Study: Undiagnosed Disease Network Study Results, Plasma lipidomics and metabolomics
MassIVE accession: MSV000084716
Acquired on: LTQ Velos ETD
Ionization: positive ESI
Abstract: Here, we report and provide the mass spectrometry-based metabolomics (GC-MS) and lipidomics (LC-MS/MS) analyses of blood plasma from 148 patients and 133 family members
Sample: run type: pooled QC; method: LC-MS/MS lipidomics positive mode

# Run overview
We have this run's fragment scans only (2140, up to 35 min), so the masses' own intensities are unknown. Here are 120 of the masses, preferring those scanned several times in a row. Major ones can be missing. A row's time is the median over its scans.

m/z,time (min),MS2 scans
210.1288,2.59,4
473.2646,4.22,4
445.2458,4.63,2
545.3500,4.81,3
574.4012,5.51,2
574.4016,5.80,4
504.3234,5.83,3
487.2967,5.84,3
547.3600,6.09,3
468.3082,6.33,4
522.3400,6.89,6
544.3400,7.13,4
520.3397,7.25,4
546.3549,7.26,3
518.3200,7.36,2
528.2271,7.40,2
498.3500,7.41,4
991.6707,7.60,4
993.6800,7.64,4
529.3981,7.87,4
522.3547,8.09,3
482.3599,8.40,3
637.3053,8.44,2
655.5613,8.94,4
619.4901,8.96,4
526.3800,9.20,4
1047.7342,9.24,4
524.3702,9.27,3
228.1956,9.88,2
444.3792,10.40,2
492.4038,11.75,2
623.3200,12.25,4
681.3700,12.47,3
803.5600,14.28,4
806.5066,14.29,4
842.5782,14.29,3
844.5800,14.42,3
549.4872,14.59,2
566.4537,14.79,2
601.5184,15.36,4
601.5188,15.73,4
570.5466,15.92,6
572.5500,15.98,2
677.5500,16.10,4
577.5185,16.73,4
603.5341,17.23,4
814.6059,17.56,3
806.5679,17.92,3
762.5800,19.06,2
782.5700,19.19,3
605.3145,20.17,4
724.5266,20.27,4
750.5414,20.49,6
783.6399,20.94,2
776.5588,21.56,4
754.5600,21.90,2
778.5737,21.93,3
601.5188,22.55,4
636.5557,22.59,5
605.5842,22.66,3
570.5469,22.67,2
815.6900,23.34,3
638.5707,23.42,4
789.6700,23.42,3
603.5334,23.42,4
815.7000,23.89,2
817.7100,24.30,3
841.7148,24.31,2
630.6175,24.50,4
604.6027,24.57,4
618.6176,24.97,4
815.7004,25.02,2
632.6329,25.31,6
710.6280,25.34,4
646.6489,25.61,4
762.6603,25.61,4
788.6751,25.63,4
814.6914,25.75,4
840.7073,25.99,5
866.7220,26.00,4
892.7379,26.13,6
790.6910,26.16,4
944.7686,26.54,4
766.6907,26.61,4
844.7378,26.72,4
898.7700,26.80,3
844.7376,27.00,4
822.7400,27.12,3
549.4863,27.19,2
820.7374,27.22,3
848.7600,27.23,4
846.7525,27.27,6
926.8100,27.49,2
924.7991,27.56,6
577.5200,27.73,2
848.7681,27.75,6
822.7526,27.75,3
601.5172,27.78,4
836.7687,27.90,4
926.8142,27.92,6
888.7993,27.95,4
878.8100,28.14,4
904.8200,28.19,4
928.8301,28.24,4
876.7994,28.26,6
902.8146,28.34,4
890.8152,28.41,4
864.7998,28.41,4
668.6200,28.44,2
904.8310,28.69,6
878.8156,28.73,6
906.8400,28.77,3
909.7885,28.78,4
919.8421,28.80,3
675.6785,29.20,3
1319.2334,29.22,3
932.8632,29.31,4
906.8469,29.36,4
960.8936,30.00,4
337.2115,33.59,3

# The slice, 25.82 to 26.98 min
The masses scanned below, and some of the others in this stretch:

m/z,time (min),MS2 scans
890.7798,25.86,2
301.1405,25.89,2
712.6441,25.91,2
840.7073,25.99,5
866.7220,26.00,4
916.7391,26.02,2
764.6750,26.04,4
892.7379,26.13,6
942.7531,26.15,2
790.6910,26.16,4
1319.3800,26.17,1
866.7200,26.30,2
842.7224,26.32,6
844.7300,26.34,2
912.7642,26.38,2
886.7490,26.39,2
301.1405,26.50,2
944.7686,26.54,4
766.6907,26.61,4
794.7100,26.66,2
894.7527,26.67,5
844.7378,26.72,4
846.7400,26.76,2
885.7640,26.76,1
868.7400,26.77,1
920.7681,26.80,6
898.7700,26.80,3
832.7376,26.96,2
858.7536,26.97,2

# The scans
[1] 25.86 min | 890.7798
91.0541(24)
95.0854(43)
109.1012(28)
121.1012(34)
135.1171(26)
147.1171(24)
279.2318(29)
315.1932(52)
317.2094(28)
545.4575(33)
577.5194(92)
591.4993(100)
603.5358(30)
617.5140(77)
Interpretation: Tentative composition C55H104NO7+.
Assigned peaks: 91.0541 = C7H7+ | 95.0854 = C7H11+ | 109.1012 = C8H13+ | 121.1012 = C9H13+ | 135.1171 = C10H15+ | 147.1171 = C11H15+ | 279.2318 = C18H31O2+ | 545.4575 = C35H61O4+ | 577.5194 = C37H69O4+ | 591.4993 = C37H67O5+ | 603.5358 = C39H71O4+ | 617.5140 = C39H69O5+

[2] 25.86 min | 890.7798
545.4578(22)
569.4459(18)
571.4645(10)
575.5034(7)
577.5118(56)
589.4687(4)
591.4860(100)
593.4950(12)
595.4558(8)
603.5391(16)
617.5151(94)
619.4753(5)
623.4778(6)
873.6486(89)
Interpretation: Composition C55H104NO7+; not identified further.
Assigned peaks: 545.4578 = C35H61O4+ | 575.5034 = C37H67O4+ | 591.4860 = C36H65NO5+• | 595.4558 = C35H63O7+ | 617.5151 = C39H69O5+

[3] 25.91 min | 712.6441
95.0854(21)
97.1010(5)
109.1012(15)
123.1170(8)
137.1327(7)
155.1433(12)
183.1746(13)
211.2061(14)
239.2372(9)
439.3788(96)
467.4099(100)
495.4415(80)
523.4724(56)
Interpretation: Lipid: TG 40:0 (C43H82O6, [M+NH4]+).
Assigned peaks: 95.0854 = C7H11+ | 97.1010 = C7H13+ | 109.1012 = C8H13+ | 123.1170 = C9H15+ | 137.1327 = C10H17+ | 155.1433 = C10H19O+ | 183.1746 = C12H23O+ | 211.2061 = C14H27O+ | 239.2372 = C16H31O+ | 439.3788 = C27H51O4+ | 467.4099 = C29H55O4+ | 495.4415 = C31H59O4+ | 523.4724 = C33H63O4+

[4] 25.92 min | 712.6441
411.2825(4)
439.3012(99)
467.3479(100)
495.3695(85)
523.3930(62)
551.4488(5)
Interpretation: Tentative composition C43H86NO6+. Some main peaks are unassigned, so the spectrum may be mixed.

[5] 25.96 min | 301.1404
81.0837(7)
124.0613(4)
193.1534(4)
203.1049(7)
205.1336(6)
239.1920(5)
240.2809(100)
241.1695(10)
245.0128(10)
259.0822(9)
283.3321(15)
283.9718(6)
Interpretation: Tentative composition C16H22NaO4+. This scan alone may not settle the call. Some main peaks are unassigned, so the spectrum may be mixed.

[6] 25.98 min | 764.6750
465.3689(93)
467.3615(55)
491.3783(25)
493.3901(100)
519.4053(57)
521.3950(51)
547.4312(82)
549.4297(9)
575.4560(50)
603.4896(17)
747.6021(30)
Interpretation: Tentative composition C47H90NO6+. Some main peaks are unassigned, so the spectrum may be mixed.

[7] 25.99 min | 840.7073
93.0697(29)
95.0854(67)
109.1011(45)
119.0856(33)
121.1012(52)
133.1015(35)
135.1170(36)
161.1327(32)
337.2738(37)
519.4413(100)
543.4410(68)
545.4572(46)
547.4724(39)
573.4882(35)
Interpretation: Lipid: TG 50:6 (C53H90O6, [M+NH4]+). Sum composition; the individual chains are not resolved.
Assigned peaks: 93.0697 = C7H9+ | 95.0854 = C7H11+ | 109.1011 = C8H13+ | 119.0856 = C9H11+ | 121.1012 = C9H13+ | 133.1015 = C10H13+ | 135.1170 = C10H15+ | 161.1327 = C12H17+ | 337.2738 = C21H37O3+ | 519.4413 = C33H59O4+ | 543.4410 = C35H59O4+ | 545.4572 = C35H61O4+ | 547.4724 = C35H63O4+ | 573.4882 = C37H65O4+

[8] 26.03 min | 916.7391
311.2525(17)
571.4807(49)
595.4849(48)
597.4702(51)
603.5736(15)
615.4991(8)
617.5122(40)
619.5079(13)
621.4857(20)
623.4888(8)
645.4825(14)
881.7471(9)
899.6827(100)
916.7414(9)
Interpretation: Composition C59H98NO6+; not identified further.

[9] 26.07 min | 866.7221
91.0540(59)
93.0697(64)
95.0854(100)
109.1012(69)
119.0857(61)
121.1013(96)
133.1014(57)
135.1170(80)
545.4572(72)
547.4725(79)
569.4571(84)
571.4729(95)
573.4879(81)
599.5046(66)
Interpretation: [M+NH4]+ of TG 52:7, C55H92O6 (rule-based lipid annotation).
Assigned peaks: 91.0540 = C7H7+ | 93.0697 = C7H9+ | 95.0854 = C7H11+ | 109.1012 = C8H13+ | 119.0857 = C9H11+ | 121.1013 = C9H13+ | 133.1014 = C10H13+ | 135.1170 = C10H15+ | 545.4572 = C35H61O4+ | 547.4725 = C35H63O4+ | 569.4571 = C37H61O4+ | 571.4729 = C37H63O4+ | 573.4879 = C37H65O4+ | 599.5046 = C39H67O4+

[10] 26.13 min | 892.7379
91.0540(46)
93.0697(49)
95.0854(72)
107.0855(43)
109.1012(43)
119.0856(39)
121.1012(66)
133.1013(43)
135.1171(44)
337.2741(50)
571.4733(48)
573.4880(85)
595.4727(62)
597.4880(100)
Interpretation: [M+NH4]+ of TG 54:8, C57H94O6 (rule-based lipid annotation). Sum composition; the individual chains are not resolved.
Assigned peaks: 91.0540 = C7H7+ | 93.0697 = C7H9+ | 95.0854 = C7H11+ | 107.0855 = C8H11+ | 109.1012 = C8H13+ | 119.0856 = C9H11+ | 121.1012 = C9H13+ | 133.1013 = C10H13+ | 135.1171 = C10H15+ | 337.2741 = C21H37O3+ | 571.4733 = C37H63O4+ | 573.4880 = C37H65O4+ | 595.4727 = C39H63O4+ | 597.4880 = C39H65O4+

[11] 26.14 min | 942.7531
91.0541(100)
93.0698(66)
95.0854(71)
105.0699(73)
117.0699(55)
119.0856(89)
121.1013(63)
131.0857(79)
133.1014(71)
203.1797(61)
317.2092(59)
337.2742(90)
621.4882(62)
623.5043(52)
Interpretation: triacylglycerol; TG 58:11; C61H96O6; [M+NH4]+.
Assigned peaks: 91.0541 = C7H7+ | 93.0698 = C7H9+ | 95.0854 = C7H11+ | 105.0699 = C8H9+ | 117.0699 = C9H9+ | 119.0856 = C9H11+ | 121.1013 = C9H13+ | 131.0857 = C10H11+ | 133.1014 = C10H13+ | 203.1797 = C15H23+ | 337.2742 = C21H37O3+ | 621.4882 = C41H65O4+ | 623.5043 = C41H67O4+

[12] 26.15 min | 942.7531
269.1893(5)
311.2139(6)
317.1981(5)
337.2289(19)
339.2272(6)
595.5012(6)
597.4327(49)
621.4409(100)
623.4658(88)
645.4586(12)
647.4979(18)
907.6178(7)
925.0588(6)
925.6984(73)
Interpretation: Tentative composition C61H100NO6+. Likely class: Glycerolipids.
Assigned peaks: 269.1893 = C19H25O+ | 597.4327 = C41H57O3+ | 621.4409 = C39H59NO5+• | 623.4658 = C40H63O5+

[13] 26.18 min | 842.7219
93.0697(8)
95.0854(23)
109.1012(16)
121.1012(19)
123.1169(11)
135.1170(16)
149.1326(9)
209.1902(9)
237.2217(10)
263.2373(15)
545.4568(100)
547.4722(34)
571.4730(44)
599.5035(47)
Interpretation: [M+NH4]+ of TG 50:5, C53H92O6 (rule-based lipid annotation).
Assigned peaks: 93.0697 = C7H9+ | 95.0854 = C7H11+ | 109.1012 = C8H13+ | 121.1012 = C9H13+ | 123.1169 = C9H15+ | 135.1170 = C10H15+ | 149.1326 = C11H17+ | 209.1902 = C14H25O+ | 237.2217 = C16H29O+ | 263.2373 = C18H31O+ | 545.4568 = C35H61O4+ | 547.4722 = C35H63O4+ | 571.4730 = C37H63O4+ | 599.5035 = C39H67O4+

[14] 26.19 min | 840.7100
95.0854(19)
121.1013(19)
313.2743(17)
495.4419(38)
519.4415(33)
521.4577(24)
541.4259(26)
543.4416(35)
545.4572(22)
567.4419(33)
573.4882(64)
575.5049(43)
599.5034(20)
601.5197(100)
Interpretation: Lipid: TG 50:6 (C53H90O6, [M+NH4]+). Only the total of carbons and double bonds is known.
Assigned peaks: 95.0854 = C7H11+ | 121.1013 = C9H13+ | 313.2743 = C19H37O3+ | 495.4419 = C31H59O4+ | 519.4415 = C33H59O4+ | 521.4577 = C33H61O4+ | 541.4259 = C35H57O4+ | 543.4416 = C35H59O4+ | 545.4572 = C35H61O4+ | 567.4419 = C37H59O4+ | 573.4882 = C37H65O4+ | 575.5049 = C37H67O4+ | 599.5034 = C39H67O4+ | 601.5197 = C39H69O4+

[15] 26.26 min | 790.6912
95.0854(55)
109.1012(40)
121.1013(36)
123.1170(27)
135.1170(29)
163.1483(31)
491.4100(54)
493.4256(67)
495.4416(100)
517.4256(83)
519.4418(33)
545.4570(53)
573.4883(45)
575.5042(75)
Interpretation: triacylglycerol; TG 46:3; C49H88O6; [M+NH4]+.
Assigned peaks: 95.0854 = C7H11+ | 109.1012 = C8H13+ | 121.1013 = C9H13+ | 123.1170 = C9H15+ | 135.1170 = C10H15+ | 163.1483 = C12H19+ | 491.4100 = C31H55O4+ | 493.4256 = C31H57O4+ | 495.4416 = C31H59O4+ | 517.4256 = C33H57O4+ | 519.4418 = C33H59O4+ | 545.4570 = C35H61O4+ | 573.4883 = C37H65O4+ | 575.5042 = C37H67O4+

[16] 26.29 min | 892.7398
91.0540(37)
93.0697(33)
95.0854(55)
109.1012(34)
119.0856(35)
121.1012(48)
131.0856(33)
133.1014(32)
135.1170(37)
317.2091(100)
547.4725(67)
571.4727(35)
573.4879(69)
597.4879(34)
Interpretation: [M+NH4]+ of TG 54:8, C57H94O6 (rule-based lipid annotation). Sum composition; the individual chains are not resolved.
Assigned peaks: 91.0540 = C7H7+ | 93.0697 = C7H9+ | 95.0854 = C7H11+ | 109.1012 = C8H13+ | 119.0856 = C9H11+ | 121.1012 = C9H13+ | 131.0856 = C10H11+ | 133.1014 = C10H13+ | 135.1170 = C10H15+ | 547.4725 = C35H63O4+ | 571.4727 = C37H63O4+ | 573.4879 = C37H65O4+ | 597.4879 = C39H65O4+

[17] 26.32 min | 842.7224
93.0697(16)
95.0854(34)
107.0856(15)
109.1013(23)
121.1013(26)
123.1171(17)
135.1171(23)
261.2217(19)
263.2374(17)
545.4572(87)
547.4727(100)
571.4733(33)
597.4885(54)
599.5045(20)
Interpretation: [M+NH4]+ of TG 50:5, C53H92O6 (rule-based lipid annotation). Only the total of carbons and double bonds is known.
Assigned peaks: 93.0697 = C7H9+ | 95.0854 = C7H11+ | 107.0856 = C8H11+ | 109.1013 = C8H13+ | 121.1013 = C9H13+ | 123.1171 = C9H15+ | 135.1171 = C10H15+ | 261.2217 = C18H29O+ | 263.2374 = C18H31O+ | 545.4572 = C35H61O4+ | 547.4727 = C35H63O4+ | 571.4733 = C37H63O4+ | 597.4885 = C39H65O4+ | 599.5045 = C39H67O4+

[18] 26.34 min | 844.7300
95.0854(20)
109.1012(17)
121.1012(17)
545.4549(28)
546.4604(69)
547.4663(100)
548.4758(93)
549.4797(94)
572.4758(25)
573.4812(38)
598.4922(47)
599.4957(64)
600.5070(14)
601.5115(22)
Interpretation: Tentative composition C53H96NO6+. What was isolated is the M+2 isotope of that ion.

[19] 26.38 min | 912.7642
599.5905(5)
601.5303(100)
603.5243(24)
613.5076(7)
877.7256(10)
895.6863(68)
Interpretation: Tentative composition C57H102NO7+. This scan alone may not settle the call.
Assigned peaks: 603.5243 = C38H69NO4+• | 877.7256 = C57H97O6+ loss of H2O + NH3

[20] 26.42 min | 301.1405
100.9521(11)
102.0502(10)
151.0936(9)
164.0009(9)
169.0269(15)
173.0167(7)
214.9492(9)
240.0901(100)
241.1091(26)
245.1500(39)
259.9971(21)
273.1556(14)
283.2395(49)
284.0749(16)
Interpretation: Tentative composition C16H22NaO4+. This scan alone may not settle the call. Some main peaks are unassigned, so the spectrum may be mixed.

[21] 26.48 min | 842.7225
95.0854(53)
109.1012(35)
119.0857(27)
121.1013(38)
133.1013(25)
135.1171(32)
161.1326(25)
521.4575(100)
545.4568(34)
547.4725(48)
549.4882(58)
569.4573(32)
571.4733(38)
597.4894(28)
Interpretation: Level 3: TG 50:5 | C53H92O6 | [M+NH4]+. Only the total of carbons and double bonds is known.
Assigned peaks: 95.0854 = C7H11+ | 109.1012 = C8H13+ | 119.0857 = C9H11+ | 121.1013 = C9H13+ | 133.1013 = C10H13+ | 135.1171 = C10H15+ | 161.1326 = C12H17+ | 521.4575 = C33H61O4+ | 545.4568 = C35H61O4+ | 547.4725 = C35H63O4+ | 549.4882 = C35H65O4+ | 569.4573 = C37H61O4+ | 571.4733 = C37H63O4+ | 597.4894 = C39H65O4+

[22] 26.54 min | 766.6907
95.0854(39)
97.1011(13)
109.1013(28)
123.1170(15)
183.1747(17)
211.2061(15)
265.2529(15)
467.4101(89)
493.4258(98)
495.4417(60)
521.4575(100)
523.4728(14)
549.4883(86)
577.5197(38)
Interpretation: Level 3: TG 44:1 | C47H88O6 | [M+NH4]+. Sum composition; the individual chains are not resolved.
Assigned peaks: 95.0854 = C7H11+ | 97.1011 = C7H13+ | 109.1013 = C8H13+ | 123.1170 = C9H15+ | 183.1747 = C12H23O+ | 211.2061 = C14H27O+ | 265.2529 = C18H33O+ | 467.4101 = C29H55O4+ | 493.4258 = C31H57O4+ | 495.4417 = C31H59O4+ | 521.4575 = C33H61O4+ | 523.4728 = C33H63O4+ | 549.4883 = C35H65O4+ | 577.5197 = C37H69O4+

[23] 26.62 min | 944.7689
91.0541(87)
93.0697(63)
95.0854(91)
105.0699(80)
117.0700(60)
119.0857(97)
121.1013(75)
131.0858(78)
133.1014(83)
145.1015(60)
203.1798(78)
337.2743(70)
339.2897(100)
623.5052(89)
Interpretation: [M+NH4]+ of TG 58:10, C61H98O6 (rule-based lipid annotation).
Assigned peaks: 91.0541 = C7H7+ | 93.0697 = C7H9+ | 95.0854 = C7H11+ | 105.0699 = C8H9+ | 117.0700 = C9H9+ | 119.0857 = C9H11+ | 121.1013 = C9H13+ | 131.0858 = C10H11+ | 133.1014 = C10H13+ | 145.1015 = C11H13+ | 203.1798 = C15H23+ | 337.2743 = C21H37O3+ | 339.2897 = C21H39O3+ | 623.5052 = C41H67O4+

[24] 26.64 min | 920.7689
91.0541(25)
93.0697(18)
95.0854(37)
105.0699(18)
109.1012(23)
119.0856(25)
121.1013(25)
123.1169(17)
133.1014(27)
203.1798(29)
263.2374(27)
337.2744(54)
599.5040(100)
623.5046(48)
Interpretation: Level 3: TG 56:8 | C59H98O6 | [M+NH4]+. Only the total of carbons and double bonds is known.
Assigned peaks: 91.0541 = C7H7+ | 93.0697 = C7H9+ | 95.0854 = C7H11+ | 105.0699 = C8H9+ | 109.1012 = C8H13+ | 119.0856 = C9H11+ | 121.1013 = C9H13+ | 123.1169 = C9H15+ | 133.1014 = C10H13+ | 203.1798 = C15H23+ | 263.2374 = C18H31O+ | 337.2744 = C21H37O3+ | 599.5040 = C39H67O4+ | 623.5046 = C41H67O4+

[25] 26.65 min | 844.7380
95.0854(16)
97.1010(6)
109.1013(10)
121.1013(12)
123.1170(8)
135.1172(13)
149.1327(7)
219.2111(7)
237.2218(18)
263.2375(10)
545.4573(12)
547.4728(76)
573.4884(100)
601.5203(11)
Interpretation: [M+NH4]+ of TG 50:4, C53H94O6 (rule-based lipid annotation).
Assigned peaks: 95.0854 = C7H11+ | 97.1010 = C7H13+ | 109.1013 = C8H13+ | 121.1013 = C9H13+ | 123.1170 = C9H15+ | 135.1172 = C10H15+ | 149.1327 = C11H17+ | 219.2111 = C16H27+ | 237.2218 = C16H29O+ | 263.2375 = C18H31O+ | 545.4573 = C35H61O4+ | 547.4728 = C35H63O4+ | 573.4884 = C37H65O4+ | 601.5203 = C39H69O4+

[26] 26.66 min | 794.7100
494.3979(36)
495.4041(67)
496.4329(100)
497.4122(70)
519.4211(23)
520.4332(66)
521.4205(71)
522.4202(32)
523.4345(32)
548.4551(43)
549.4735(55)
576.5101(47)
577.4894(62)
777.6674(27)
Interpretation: Tentative composition C49H94NO6+. What was isolated is the M+2 isotope of that ion.

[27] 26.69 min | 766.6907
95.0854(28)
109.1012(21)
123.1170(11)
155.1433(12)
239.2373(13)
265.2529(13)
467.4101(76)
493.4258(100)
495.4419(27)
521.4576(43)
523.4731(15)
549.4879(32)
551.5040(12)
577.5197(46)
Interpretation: Lipid: TG 44:1 (C47H88O6, [M+NH4]+). Sum composition; the individual chains are not resolved.
Assigned peaks: 95.0854 = C7H11+ | 109.1012 = C8H13+ | 123.1170 = C9H15+ | 155.1433 = C10H19O+ | 239.2373 = C16H31O+ | 265.2529 = C18H33O+ | 467.4101 = C29H55O4+ | 493.4258 = C31H57O4+ | 495.4419 = C31H59O4+ | 521.4576 = C33H61O4+ | 523.4731 = C33H63O4+ | 549.4879 = C35H65O4+ | 551.5040 = C35H67O4+ | 577.5197 = C37H69O4+

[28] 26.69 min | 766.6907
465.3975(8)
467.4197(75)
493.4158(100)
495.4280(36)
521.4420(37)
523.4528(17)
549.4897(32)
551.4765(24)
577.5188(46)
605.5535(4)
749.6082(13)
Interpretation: Tentative composition C47H92NO6+. This scan alone may not settle the call.

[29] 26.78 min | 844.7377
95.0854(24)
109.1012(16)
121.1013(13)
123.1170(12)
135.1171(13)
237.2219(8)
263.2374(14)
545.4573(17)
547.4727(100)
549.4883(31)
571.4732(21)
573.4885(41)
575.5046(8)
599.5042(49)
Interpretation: triacylglycerol; TG 50:4; C53H94O6; [M+NH4]+. Only the total of carbons and double bonds is known.
Assigned peaks: 95.0854 = C7H11+ | 109.1012 = C8H13+ | 121.1013 = C9H13+ | 123.1170 = C9H15+ | 135.1171 = C10H15+ | 237.2219 = C16H29O+ | 263.2374 = C18H31O+ | 545.4573 = C35H61O4+ | 547.4727 = C35H63O4+ | 549.4883 = C35H65O4+ | 571.4732 = C37H63O4+ | 573.4885 = C37H65O4+ | 575.5046 = C37H67O4+ | 599.5042 = C39H67O4+

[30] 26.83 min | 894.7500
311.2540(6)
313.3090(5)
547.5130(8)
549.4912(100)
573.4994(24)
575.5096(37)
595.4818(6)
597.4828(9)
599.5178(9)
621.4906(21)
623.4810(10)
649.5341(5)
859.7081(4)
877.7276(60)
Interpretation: Tentative composition C57H100NO6+. Likely class: Glycerolipids.
Assigned peaks: 313.3090 = C20H41O2+ | 549.4912 = C38H63NO+• | 621.4906 = C41H65O4+ | 877.7276 = C57H97O6+ loss of NH3

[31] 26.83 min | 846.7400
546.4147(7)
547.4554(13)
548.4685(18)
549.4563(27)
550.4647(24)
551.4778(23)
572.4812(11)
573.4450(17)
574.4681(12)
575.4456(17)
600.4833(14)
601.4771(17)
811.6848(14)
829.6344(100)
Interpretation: Tentative composition C53H98NO6+. What was isolated is the M+2 isotope of that ion.

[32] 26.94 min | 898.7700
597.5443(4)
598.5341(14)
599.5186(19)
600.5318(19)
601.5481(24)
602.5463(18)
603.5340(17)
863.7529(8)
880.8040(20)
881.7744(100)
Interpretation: Tentative composition C53H104NO9+. This spectrum alone may not be enough to confirm it.

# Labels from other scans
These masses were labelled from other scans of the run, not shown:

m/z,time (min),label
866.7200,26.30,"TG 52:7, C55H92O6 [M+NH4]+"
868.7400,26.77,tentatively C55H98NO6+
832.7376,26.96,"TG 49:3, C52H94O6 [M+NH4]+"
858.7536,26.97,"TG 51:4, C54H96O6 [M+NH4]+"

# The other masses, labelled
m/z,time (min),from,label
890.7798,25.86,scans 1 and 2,tentatively C55H104NO7+
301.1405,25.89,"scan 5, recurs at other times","tentatively C16H22NaO4+ (the spectrum may be mixed) (perhaps background, or a peak's tail)"
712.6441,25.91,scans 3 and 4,"TG 40:0, C43H82O6 [M+NH4]+"
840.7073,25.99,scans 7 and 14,"TG 50:6, C53H90O6 [M+NH4]+"
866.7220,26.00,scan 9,"TG 52:7, C55H92O6 [M+NH4]+"
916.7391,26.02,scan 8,probably C59H98NO6+
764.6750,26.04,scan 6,tentatively C47H90NO6+ (the spectrum may be mixed)
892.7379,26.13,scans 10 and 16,"TG 54:8, C57H94O6 [M+NH4]+"
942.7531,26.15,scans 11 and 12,"TG 58:11, C61H96O6 [M+NH4]+"
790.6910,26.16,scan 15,"TG 46:3, C49H88O6 [M+NH4]+"
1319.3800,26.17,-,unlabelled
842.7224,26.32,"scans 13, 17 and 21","TG 50:5, C53H92O6 [M+NH4]+"
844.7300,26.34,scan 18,perhaps an isotope peak of C53H96NO6+
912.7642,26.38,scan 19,tentatively C57H102NO7+
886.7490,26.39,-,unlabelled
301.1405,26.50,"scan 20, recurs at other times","tentatively C16H22NaO4+ (the spectrum may be mixed) (perhaps background, or a peak's tail)"
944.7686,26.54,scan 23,"TG 58:10, C61H98O6 [M+NH4]+"
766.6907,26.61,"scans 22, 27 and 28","TG 44:1, C47H88O6 [M+NH4]+"
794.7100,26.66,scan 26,perhaps an isotope peak of C49H94NO6+
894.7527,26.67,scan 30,tentatively C57H100NO6+
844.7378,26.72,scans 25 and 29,"TG 50:4, C53H94O6 [M+NH4]+"
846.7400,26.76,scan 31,perhaps an isotope peak of C53H98NO6+
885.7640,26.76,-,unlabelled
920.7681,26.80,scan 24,"TG 56:8, C59H98O6 [M+NH4]+"
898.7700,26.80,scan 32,tentatively C53H104NO9+